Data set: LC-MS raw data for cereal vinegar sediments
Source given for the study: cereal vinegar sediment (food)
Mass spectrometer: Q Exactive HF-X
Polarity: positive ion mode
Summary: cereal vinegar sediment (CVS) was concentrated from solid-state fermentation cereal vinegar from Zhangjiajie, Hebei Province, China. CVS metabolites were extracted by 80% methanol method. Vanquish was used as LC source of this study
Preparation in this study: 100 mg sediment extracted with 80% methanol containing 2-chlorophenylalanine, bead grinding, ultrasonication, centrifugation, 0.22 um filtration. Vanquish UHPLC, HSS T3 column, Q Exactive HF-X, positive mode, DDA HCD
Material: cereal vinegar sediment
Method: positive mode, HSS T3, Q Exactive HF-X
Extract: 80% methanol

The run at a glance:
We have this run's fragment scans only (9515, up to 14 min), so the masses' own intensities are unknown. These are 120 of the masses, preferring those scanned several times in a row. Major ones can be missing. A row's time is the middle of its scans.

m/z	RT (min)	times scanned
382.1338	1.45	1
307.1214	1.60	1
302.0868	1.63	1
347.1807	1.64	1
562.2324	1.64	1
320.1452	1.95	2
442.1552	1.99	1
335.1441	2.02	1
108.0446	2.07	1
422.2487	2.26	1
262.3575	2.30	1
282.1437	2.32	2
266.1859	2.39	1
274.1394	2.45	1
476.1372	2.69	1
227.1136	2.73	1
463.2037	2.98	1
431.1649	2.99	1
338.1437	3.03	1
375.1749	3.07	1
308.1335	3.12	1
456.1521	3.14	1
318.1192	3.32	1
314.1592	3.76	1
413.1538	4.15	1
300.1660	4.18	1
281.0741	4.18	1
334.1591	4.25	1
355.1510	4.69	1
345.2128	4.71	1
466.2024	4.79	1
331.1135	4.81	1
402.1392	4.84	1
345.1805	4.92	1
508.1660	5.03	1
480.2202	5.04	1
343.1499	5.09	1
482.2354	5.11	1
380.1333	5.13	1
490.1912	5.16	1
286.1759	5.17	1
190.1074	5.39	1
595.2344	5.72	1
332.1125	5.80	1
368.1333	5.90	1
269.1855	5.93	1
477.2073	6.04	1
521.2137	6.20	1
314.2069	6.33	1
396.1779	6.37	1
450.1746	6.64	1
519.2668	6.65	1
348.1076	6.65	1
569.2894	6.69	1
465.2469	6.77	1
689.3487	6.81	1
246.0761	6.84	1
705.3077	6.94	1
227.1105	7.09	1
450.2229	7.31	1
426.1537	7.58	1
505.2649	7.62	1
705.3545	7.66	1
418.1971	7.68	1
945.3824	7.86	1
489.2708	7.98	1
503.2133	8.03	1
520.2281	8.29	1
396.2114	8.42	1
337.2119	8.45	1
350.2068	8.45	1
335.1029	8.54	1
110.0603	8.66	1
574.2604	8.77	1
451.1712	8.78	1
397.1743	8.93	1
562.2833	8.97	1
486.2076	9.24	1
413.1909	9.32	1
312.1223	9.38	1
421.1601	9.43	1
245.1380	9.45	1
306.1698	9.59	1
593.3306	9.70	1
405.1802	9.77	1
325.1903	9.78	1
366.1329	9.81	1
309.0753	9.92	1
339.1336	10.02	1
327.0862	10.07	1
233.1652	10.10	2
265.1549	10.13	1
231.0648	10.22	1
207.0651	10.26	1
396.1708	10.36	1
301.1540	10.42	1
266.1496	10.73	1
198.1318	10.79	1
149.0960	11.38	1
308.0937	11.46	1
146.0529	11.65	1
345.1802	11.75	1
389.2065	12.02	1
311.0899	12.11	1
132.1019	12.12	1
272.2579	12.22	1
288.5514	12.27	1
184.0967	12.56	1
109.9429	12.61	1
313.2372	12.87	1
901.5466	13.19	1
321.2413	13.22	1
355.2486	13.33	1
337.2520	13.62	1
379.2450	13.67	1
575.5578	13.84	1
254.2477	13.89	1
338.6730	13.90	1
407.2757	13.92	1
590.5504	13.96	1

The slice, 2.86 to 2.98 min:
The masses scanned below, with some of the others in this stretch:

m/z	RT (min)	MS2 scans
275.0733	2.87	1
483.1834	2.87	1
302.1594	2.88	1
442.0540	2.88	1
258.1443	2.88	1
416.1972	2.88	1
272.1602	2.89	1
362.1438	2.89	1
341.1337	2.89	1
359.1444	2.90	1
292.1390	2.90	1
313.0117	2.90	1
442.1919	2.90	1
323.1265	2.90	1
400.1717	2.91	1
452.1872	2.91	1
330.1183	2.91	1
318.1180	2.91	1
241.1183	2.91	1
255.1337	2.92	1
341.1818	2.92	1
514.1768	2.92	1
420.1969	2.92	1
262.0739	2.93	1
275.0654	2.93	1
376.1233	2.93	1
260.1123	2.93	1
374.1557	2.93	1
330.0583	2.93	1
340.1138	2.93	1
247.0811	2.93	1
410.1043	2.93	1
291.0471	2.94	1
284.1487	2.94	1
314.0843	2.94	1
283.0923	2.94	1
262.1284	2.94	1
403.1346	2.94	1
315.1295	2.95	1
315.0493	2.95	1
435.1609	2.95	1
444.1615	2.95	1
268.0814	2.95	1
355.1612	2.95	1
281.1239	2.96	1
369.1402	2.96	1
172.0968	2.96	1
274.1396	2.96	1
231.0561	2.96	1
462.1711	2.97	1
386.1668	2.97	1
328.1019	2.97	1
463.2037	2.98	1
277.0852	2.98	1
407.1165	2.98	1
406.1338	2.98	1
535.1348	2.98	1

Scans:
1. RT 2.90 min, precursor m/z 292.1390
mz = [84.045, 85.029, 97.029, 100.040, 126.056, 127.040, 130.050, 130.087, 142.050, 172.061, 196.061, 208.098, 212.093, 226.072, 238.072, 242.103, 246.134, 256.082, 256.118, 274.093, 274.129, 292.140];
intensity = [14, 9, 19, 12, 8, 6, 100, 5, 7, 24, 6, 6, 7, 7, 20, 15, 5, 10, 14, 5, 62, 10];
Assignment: Composition C12H22NO7+; not identified further. Estimated probability 0.99.
Fragment ions: 84.045: C4H6NO+ | 85.029: C4H5O2+ | 97.029: C5H5O2+ (C7H17NO5 lost) | 100.040: C4H6NO2+ (C8H16O5 lost) | 126.056: C6H8NO2+ (C6H14O5 lost) | 127.040: C6H7O3+ (C6H15NO4 lost) | 130.050: C5H8NO3+ (C7H14O4 lost) | 130.087: C6H12NO2+ (C6H10O5 lost) | 142.050: C6H8NO3+ (C6H14O4 lost) | 172.061: C7H10NO4+ (C5H12O3 lost) | 196.061: C9H10NO4+ | 208.098: C11H14NO3+ | 212.093: C10H14NO4+ | 226.072: C10H12NO5+ | 242.103: C11H16NO5+ | 246.134: C11H20NO5+ (CH2O2 lost) | 256.118: C12H18NO5+ (2 H2O lost) | 274.129: C12H20NO6+ (H2O lost) | 292.140: C12H22NO7+ (precursor)

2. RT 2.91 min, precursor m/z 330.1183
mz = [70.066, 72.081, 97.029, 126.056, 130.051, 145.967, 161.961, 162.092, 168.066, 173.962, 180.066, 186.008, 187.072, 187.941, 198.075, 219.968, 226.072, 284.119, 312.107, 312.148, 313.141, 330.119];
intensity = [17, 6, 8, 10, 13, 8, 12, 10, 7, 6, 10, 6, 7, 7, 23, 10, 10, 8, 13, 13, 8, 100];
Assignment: Ion formula probably C14H20NO8+. Estimated probability 0.72.
Fragment ions: 70.066: C4H8N+ | 72.081: C4H10N+ | 97.029: C5H5O2+ | 126.056: C6H8NO2+ | 130.051: C5H8NO3+ | 162.092: C10H12NO+ (C4H8O7 lost) | 168.066: C8H10NO3+ (C6H10O5 lost) | 180.066: C9H10NO3+ (C5H10O5 lost) | 226.072: C10H12NO5+ (C4H8O3 lost) | 330.119: C14H20NO8+ (precursor)

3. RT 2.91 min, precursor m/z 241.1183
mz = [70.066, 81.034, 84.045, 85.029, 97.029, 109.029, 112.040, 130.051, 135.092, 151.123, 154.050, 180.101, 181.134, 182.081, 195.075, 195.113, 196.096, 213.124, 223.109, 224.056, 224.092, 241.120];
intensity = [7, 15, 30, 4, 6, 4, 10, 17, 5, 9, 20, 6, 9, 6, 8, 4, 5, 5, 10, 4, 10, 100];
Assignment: Composition C11H17N2O4+; not identified further. Estimated probability 0.96. Class: Carboxylic acids and derivatives.
Fragment ions: 70.066: C4H8N+ (C7H9NO4 lost) | 81.034: C5H5O+ (C6H12N2O3 lost) | 84.045: C4H6NO+ (C7H11NO3 lost) | 85.029: C4H5O2+ (C7H12N2O2 lost) | 97.029: C5H5O2+ (C6H12N2O2 lost) | 109.029: C6H5O2+ (C5H12N2O2 lost) | 112.040: C5H6NO2+ (C6H11NO2 lost) | 130.051: C5H8NO3+ (C6H9NO lost) | 135.092: C8H11N2+ (C3H6O4 lost) | 151.123: C9H15N2+ (C2H2O4 lost) | 154.050: C7H8NO3+ (C4H9NO lost) | 182.081: C9H12NO3+ (C2H5NO lost) | 195.113: C10H15N2O2+ (CH2O2 lost) | 213.124: C10H17N2O3+ (CO lost) | 223.109: C11H15N2O3+ (H2O lost) | 224.092: C11H14NO4+ (NH3 lost) | 241.120: C11H17N2O4+ (precursor)

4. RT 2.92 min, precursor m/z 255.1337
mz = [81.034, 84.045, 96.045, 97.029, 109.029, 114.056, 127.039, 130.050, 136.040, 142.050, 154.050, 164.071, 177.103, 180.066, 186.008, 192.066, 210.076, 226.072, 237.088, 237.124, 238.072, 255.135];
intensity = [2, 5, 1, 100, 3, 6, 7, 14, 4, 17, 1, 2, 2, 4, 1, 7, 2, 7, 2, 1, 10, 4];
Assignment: Composition C12H19N2O4+; not identified further. Estimated probability 0.97.
Fragment ions: 84.045: C4H6NO+ (C8H13NO3 lost) | 97.029: C5H5O2+ (C7H14N2O2 lost) | 114.056: C5H8NO2+ (C7H11NO2 lost) | 127.039: C6H7O3+ (C6H12N2O lost) | 130.050: C5H8NO3+ (C7H11NO lost) | 136.040: C7H6NO2+ (C5H13NO2 lost) | 142.050: C6H8NO3+ (C6H11NO lost) | 192.066: C10H10NO3+ | 255.135: C12H19N2O4+ (precursor)

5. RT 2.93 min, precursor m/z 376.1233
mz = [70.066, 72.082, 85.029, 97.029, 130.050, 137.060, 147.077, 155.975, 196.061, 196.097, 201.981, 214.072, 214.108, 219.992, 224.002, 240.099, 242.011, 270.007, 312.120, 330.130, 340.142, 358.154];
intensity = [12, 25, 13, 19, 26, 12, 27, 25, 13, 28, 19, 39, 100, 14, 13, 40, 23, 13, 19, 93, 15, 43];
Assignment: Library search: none. Formula: undetermined. Precursor loses C6H10O5 to 214.072, C6H12O6 to 196.061. By mass alone: 147.077 C5H11N2O3+, 130.050 C5H8NO3+, 97.029 C5H5O2+, 85.029 C4H5O2+, 72.082 C4H10N+, 70.066 C4H8N+.

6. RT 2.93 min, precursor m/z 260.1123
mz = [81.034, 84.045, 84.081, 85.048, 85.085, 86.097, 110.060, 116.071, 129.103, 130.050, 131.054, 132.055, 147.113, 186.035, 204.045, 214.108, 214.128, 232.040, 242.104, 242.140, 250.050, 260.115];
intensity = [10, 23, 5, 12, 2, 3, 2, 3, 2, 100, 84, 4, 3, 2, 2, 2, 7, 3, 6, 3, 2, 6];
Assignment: C11H18NO6+; most likely C11H17NO6 as [M+H]+. No structure assigned. Estimated probability 0.72.
Fragment ions: 81.034: C5H5O+ (C6H13NO5 lost) | 84.045: C4H6NO+ (C7H12O5 lost) | 84.081: C5H10N+ (C6H8O6 lost) | 130.050: C5H8NO3+ (C6H10O3 lost) | 242.104: C11H16NO5+ (H2O lost) | 260.115: C11H18NO6+ (precursor)

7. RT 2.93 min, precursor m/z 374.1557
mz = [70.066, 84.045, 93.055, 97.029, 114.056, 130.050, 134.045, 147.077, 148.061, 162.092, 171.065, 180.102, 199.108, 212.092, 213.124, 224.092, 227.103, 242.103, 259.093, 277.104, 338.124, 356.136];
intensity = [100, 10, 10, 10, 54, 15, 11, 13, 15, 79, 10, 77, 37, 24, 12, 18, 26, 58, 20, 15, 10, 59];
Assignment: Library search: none. Candidate ion formulas, none certain: C15H24N3O8+, score 0.84. Under C15H24N3O8+: assigned product ions: 277.104 C10H17N2O7+, 259.093 C10H15N2O6+, 242.103 C11H16NO5+, 227.103 C10H15N2O4+, 224.092 C11H14NO4+, 213.124 C10H17N2O3+, 212.092 C10H14NO4+, 199.108 C9H15N2O3+, 180.102 C10H14NO2+, 171.065 C8H11O4+, 162.092 C10H12NO+, 148.061 C5H10NO4+, 147.077 C5H11N2O3+, 134.045 C4H8NO4+, 130.050 C5H8NO3+, 114.056 C5H8NO2+, 97.029 C5H5O2+, 93.055 C3H9O3+, 84.045 C4H6NO+, 70.066 C4H8N+.

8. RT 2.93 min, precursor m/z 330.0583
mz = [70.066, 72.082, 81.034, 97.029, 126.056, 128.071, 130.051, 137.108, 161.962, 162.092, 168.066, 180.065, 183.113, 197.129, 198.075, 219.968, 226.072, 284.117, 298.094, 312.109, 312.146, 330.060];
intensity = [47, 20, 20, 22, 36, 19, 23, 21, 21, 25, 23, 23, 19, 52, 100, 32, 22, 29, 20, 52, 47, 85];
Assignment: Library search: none. Formula: undetermined. By mass alone: 130.051 C5H8NO3+, 126.056 C6H8NO2+, 97.029 C5H5O2+, 81.034 C5H5O+, 72.082 C4H10N+, 70.066 C4H8N+.

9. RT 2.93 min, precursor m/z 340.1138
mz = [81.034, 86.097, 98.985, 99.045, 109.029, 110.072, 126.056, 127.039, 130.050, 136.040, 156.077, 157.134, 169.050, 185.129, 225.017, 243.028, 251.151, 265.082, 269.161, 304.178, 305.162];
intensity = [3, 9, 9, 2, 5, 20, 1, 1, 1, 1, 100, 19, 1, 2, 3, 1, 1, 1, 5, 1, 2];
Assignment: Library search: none. Candidate ion formulas, none certain: C14H18N3O7+, score 0.59. If right, neutral C14H17N3O7, [M+H]+. Under C14H18N3O7+: peaks explained: 156.077 C6H10N3O2+, 110.072 C5H8N3+, 109.029 C6H5O2+, 86.097 C5H12N+.

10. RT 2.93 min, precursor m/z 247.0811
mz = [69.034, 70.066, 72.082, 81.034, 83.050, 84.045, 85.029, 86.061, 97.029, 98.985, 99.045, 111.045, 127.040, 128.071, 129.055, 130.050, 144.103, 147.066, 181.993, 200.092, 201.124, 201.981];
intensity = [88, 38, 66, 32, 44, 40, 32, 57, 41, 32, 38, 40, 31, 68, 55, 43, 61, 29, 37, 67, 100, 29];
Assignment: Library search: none. Formula: undetermined. Precursor loses C6H10O5 to 85.029. By mass alone: 147.066 C6H11O4+, 130.050 C5H8NO3+, 129.055 C6H9O3+, 128.071 C6H10NO2+, 127.040 C6H7O3+, 111.045 C6H7O2+, 99.045 C5H7O2+, 97.029 C5H5O2+, 86.061 C4H8NO+, 85.029 C4H5O2+, 84.045 C4H6NO+, 83.050 C5H7O+, 81.034 C5H5O+, 72.082 C4H10N+, 70.066 C4H8N+, 69.034 C4H5O+.

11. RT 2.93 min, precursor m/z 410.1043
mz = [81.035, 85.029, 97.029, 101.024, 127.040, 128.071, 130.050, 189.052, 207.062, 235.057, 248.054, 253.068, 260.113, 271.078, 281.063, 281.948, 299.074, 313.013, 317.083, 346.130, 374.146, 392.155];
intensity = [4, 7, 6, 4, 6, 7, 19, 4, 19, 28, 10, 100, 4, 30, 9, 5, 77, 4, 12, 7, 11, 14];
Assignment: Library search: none. Candidate ion formulas, none certain: C13H20N3O12+, score 0.23; C20H19F3NO3S+, score 0.12. Precursor loses C6H10O5 to 248.054. By mass alone: 130.050 C5H8NO3+, 128.071 C6H10NO2+, 127.040 C6H7O3+, 97.029 C5H5O2+, 85.029 C4H5O2+.

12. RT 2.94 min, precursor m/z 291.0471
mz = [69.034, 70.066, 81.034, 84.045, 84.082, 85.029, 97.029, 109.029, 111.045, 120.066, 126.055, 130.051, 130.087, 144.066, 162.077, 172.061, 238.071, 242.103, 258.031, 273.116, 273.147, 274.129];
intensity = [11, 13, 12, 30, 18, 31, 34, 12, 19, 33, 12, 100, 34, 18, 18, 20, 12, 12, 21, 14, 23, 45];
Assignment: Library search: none. Formula: undetermined. By mass alone: 130.051 C5H8NO3+, 111.045 C6H7O2+, 109.029 C6H5O2+, 97.029 C5H5O2+, 85.029 C4H5O2+, 84.082 C5H10N+, 84.045 C4H6NO+, 81.034 C5H5O+, 70.066 C4H8N+, 69.034 C4H5O+.

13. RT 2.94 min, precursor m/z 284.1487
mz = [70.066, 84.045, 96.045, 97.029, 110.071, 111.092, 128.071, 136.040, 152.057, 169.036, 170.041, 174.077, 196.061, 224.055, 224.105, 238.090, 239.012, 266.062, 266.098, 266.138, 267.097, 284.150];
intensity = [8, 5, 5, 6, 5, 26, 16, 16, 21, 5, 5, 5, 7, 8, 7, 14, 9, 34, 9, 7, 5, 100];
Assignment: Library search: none. Formula: undetermined. Precursor loses H2O to 266.138. By mass alone: 128.071 C6H10NO2+, 111.092 C6H11N2+, 97.029 C5H5O2+, 96.045 C5H6NO+, 84.045 C4H6NO+.

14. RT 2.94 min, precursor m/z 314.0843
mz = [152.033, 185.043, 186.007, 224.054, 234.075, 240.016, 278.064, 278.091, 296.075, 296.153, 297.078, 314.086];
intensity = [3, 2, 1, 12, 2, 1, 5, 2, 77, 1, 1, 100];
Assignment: Composition C11H17NNaO8+; not identified further. Estimated probability 0.99.
Fragment ions: 224.054: C8H11NNaO5+ (C3H6O3 lost) | 296.075: C11H15NNaO7+ (H2O lost) | 314.086: C11H17NNaO8+ (precursor)

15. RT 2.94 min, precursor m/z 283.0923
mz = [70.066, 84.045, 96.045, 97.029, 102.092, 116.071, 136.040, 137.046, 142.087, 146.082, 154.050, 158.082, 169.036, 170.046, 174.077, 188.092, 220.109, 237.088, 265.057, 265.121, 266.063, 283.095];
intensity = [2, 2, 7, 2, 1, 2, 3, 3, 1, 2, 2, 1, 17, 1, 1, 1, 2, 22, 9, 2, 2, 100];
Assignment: C12H15N2O6+; most likely C12H14N2O6 as [M+H]+. No structure assigned. Estimated probability 0.82.
Fragment ions: 70.066: C4H8N+ | 84.045: C4H6NO+ (C8H9NO5 lost) | 96.045: C5H6NO+ (C7H9NO5 lost) | 97.029: C5H5O2+ (C7H10N2O4 lost) | 116.071: C5H10NO2+ (C7H5NO4 lost) | 136.040: C7H6NO2+ (C5H9NO4 lost) | 142.087: C7H12NO2+ (C5H3NO4 lost) | 146.082: C6H12NO3+ (C6H3NO3 lost) | 154.050: C7H8NO3+ (C5H7NO3 lost) | 158.082: C7H12NO3+ (C5H3NO3 lost) | 170.046: C7H8NO4+ (C5H7NO2 lost) | 237.088: C11H13N2O4+ (CH2O2 lost) | 283.095: C12H15N2O6+ (precursor)

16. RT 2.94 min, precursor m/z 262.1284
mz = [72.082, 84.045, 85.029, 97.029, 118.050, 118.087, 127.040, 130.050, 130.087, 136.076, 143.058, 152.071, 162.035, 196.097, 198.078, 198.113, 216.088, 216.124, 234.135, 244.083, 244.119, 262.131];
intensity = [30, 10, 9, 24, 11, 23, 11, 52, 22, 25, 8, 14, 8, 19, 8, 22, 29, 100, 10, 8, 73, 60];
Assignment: Composition C11H20NO6+; not identified further. Estimated probability 0.99. Class: Carboxylic acids and derivatives.
Fragment ions: 72.082: C4H10N+ (C7H10O6 lost) | 84.045: C4H6NO+ (C7H14O5 lost) | 85.029: C4H5O2+ (C7H15NO4 lost) | 97.029: C5H5O2+ (C6H15NO4 lost) | 118.050: C4H8NO3+ (C7H12O3 lost) | 118.087: C5H12NO2+ (C6H8O4 lost) | 127.040: C6H7O3+ (C5H13NO3 lost) | 130.050: C5H8NO3+ (C6H12O3 lost) | 130.087: C6H12NO2+ (C5H8O4 lost) | 136.076: C8H10NO+ | 152.071: C8H10NO2+ | 196.097: C10H14NO3+ | 198.078: C9H12NO4+ | 198.113: C10H16NO3+ (CH2O2 + H2O lost) | 216.088: C9H14NO5+ (C2H6O lost) | 216.124: C10H18NO4+ (CH2O2 lost) | 234.135: C10H20NO5+ (CO lost) | 244.119: C11H18NO5+ (H2O lost) | 262.131: C11H20NO6+ (precursor)
Possible structures for C11H21NO7 [M+H-H2O]+ (probability): N-(1-Deoxy-1-fructosyl)valine, CC(C)C(NCC1(O)OC(CO)C(O)C1O)C(=O)O, p=0.08 | CC(C)C(NCC(=O)C(O)C(O)C(O)CO)C(=O)O, p=0.04 | none of these, p=0.88

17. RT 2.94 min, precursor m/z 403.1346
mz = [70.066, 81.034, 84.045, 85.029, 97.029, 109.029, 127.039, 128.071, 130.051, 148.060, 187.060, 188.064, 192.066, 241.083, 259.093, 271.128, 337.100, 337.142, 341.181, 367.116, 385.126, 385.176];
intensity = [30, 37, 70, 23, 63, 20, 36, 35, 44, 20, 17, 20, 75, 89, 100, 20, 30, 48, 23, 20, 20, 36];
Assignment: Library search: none. Candidate ion formulas, none certain: C16H23N2O10+, score 0.82. If right, neutral C16H22N2O10, [M+H]+. Under C16H23N2O10+: assigned ions: 385.126 C16H21N2O9+, 367.116 C16H19N2O8+, 259.093 C10H15N2O6+, 241.083 C10H13N2O5+, 192.066 C10H10NO3+, 187.060 C8H11O5+, 148.060 C5H10NO4+, 130.051 C5H8NO3+, 128.071 C6H10NO2+, 127.039 C6H7O3+, 109.029 C6H5O2+, 97.029 C5H5O2+, 85.029 C4H5O2+, 84.045 C4H6NO+, 81.034 C5H5O+, 70.066 C4H8N+. Precursor loses H2O to 385.126, 2 H2O to 367.116, C6H10O5 to 241.083.

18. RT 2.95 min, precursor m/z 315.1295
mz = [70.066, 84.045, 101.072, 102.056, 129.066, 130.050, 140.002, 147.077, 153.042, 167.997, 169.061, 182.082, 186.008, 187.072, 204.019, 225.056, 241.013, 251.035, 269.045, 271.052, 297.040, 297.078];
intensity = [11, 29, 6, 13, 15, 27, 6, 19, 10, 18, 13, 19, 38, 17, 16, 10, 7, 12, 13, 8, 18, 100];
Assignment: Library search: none. Formula: undetermined. By mass alone: 169.061 C7H9N2O3+, 147.077 C5H11N2O3+, 130.050 C5H8NO3+, 129.066 C5H9N2O2+, 102.056 C4H8NO2+, 101.072 C4H9N2O+, 84.045 C4H6NO+, 70.066 C4H8N+.

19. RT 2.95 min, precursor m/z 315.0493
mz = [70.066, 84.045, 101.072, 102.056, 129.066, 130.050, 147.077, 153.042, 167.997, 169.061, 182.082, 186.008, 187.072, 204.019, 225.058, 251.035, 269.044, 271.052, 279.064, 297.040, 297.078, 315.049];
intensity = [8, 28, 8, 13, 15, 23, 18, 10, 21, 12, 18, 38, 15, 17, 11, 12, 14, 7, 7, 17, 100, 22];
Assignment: Likely metal adduct ion. Estimated probability 0.54.

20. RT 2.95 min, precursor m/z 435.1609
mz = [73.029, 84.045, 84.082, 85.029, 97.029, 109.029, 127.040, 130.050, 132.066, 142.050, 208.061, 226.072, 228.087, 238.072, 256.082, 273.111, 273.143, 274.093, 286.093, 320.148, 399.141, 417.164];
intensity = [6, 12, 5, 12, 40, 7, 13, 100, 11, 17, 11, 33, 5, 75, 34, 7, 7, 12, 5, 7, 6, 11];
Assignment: Ion formula probably C17H27N2O11+. Estimated probability 0.57.
Fragment ions: 73.029: C3H5O2+ | 84.045: C4H6NO+ | 84.082: C5H10N+ | 85.029: C4H5O2+ | 97.029: C5H5O2+ | 109.029: C6H5O2+ | 127.040: C6H7O3+ | 130.050: C5H8NO3+ | 132.066: C5H10NO3+ | 142.050: C6H8NO3+ | 208.061: C10H10NO4+ | 226.072: C10H12NO5+ | 228.087: C10H14NO5+ | 238.072: C11H12NO5+ (C6H15NO6 lost) | 256.082: C11H14NO6+ (C6H13NO5 lost) | 274.093: C11H16NO7+ (C6H11NO4 lost) | 286.093: C12H16NO7+ (C5H11NO4 lost) | 399.141: C17H23N2O9+ (2 H2O lost)

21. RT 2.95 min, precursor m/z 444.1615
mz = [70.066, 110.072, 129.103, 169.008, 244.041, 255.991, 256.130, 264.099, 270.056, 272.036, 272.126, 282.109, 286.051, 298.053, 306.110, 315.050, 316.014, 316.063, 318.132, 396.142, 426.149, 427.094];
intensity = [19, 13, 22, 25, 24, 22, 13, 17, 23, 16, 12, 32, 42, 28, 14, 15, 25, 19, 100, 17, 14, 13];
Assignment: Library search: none. Formula: undetermined. Precursor loses C6H12O6 to 264.099. By mass alone: 129.103 C6H13N2O+, 110.072 C5H8N3+, 70.066 C4H8N+.

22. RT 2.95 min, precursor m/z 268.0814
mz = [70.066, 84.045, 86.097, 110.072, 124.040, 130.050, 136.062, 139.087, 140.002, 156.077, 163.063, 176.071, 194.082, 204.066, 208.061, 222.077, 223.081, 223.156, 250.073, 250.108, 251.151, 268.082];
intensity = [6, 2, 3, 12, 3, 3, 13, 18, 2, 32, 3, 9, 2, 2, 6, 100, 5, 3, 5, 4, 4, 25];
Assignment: C12H14NO6+; most likely C12H13NO6 as [M+H]+. No structure assigned. Estimated probability 0.93.
Fragment ions: 70.066: C4H8N+ (C8H6O6 lost) | 176.071: C10H10NO2+ (C2H4O4 lost) | 208.061: C10H10NO4+ (C2H4O2 lost) | 222.077: C11H12NO4+ (CH2O2 lost) | 250.073: C12H12NO5+ (H2O lost) | 268.082: C12H14NO6+ (precursor)

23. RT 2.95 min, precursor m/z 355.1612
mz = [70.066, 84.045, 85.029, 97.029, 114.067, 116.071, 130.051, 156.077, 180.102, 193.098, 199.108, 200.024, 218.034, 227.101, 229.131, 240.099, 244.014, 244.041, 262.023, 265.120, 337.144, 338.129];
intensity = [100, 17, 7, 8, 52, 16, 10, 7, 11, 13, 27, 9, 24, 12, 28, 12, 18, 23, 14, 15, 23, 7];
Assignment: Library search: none. Candidate ion formulas, none certain: C15H23N4O6+, score 0.11. By mass alone: 156.077 C6H10N3O2+, 130.051 C5H8NO3+, 116.071 C5H10NO2+, 114.067 C4H8N3O+, 97.029 C5H5O2+, 85.029 C4H5O2+, 84.045 C4H6NO+, 70.066 C4H8N+.

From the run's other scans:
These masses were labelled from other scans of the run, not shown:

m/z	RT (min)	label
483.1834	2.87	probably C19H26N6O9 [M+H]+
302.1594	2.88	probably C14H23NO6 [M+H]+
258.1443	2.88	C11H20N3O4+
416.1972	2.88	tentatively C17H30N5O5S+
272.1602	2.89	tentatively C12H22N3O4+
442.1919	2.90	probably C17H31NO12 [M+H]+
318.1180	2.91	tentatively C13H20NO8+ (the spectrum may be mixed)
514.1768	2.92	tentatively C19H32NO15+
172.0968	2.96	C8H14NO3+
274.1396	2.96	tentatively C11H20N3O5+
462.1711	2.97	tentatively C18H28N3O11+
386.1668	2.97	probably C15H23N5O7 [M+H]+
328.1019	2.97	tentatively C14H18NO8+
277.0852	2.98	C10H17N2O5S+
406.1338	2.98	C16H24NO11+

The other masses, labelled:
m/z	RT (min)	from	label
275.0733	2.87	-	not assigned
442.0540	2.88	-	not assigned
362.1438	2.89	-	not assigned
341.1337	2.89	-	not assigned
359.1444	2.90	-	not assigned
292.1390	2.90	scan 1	C12H22NO7+
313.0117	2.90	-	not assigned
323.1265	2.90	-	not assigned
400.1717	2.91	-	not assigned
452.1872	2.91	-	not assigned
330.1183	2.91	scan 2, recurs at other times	tentatively C14H20NO8+ (perhaps background, or a peak's tail)
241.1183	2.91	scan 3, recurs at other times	C11H17N2O4+ (perhaps background, or a peak's tail)
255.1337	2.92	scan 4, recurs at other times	C12H19N2O4+ (perhaps background, or a peak's tail)
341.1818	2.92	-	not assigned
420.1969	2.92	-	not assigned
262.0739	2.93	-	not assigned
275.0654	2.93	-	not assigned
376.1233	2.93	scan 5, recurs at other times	not assigned (perhaps background, or a peak's tail)
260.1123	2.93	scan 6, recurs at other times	probably C11H17NO6 [M+H]+ (perhaps background, or a peak's tail)
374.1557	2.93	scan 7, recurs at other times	not assigned (perhaps background, or a peak's tail)
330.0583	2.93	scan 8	not assigned
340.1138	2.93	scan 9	not assigned
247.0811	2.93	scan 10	not assigned
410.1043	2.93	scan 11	not assigned
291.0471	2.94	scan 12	not assigned
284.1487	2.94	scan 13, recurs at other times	not assigned (perhaps background, or a peak's tail)
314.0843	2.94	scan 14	C11H17NNaO8+
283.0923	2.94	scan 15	probably C12H14N2O6 [M+H]+
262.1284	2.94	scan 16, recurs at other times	C11H20NO6+ (perhaps background, or a peak's tail)
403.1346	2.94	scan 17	not assigned
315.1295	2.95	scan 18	not assigned
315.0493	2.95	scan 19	probably a metal adduct ion
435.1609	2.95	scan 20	tentatively C17H27N2O11+
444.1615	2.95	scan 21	not assigned
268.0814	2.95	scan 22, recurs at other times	probably C12H13NO6 [M+H]+ (perhaps background, or a peak's tail)
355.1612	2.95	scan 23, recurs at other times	not assigned (perhaps background, or a peak's tail)
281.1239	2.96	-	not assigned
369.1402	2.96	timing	probably [M+H-NH3]+ of the molecule that gives 386.1668 (C15H23N5O7)
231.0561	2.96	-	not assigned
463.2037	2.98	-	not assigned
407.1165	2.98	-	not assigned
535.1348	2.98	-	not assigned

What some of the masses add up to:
- At 2.97 min, 2 masses probably come from one molecule, C15H23N5O7: 386.1668 [M+H]+ and 369.1402 [M+H-NH3]+.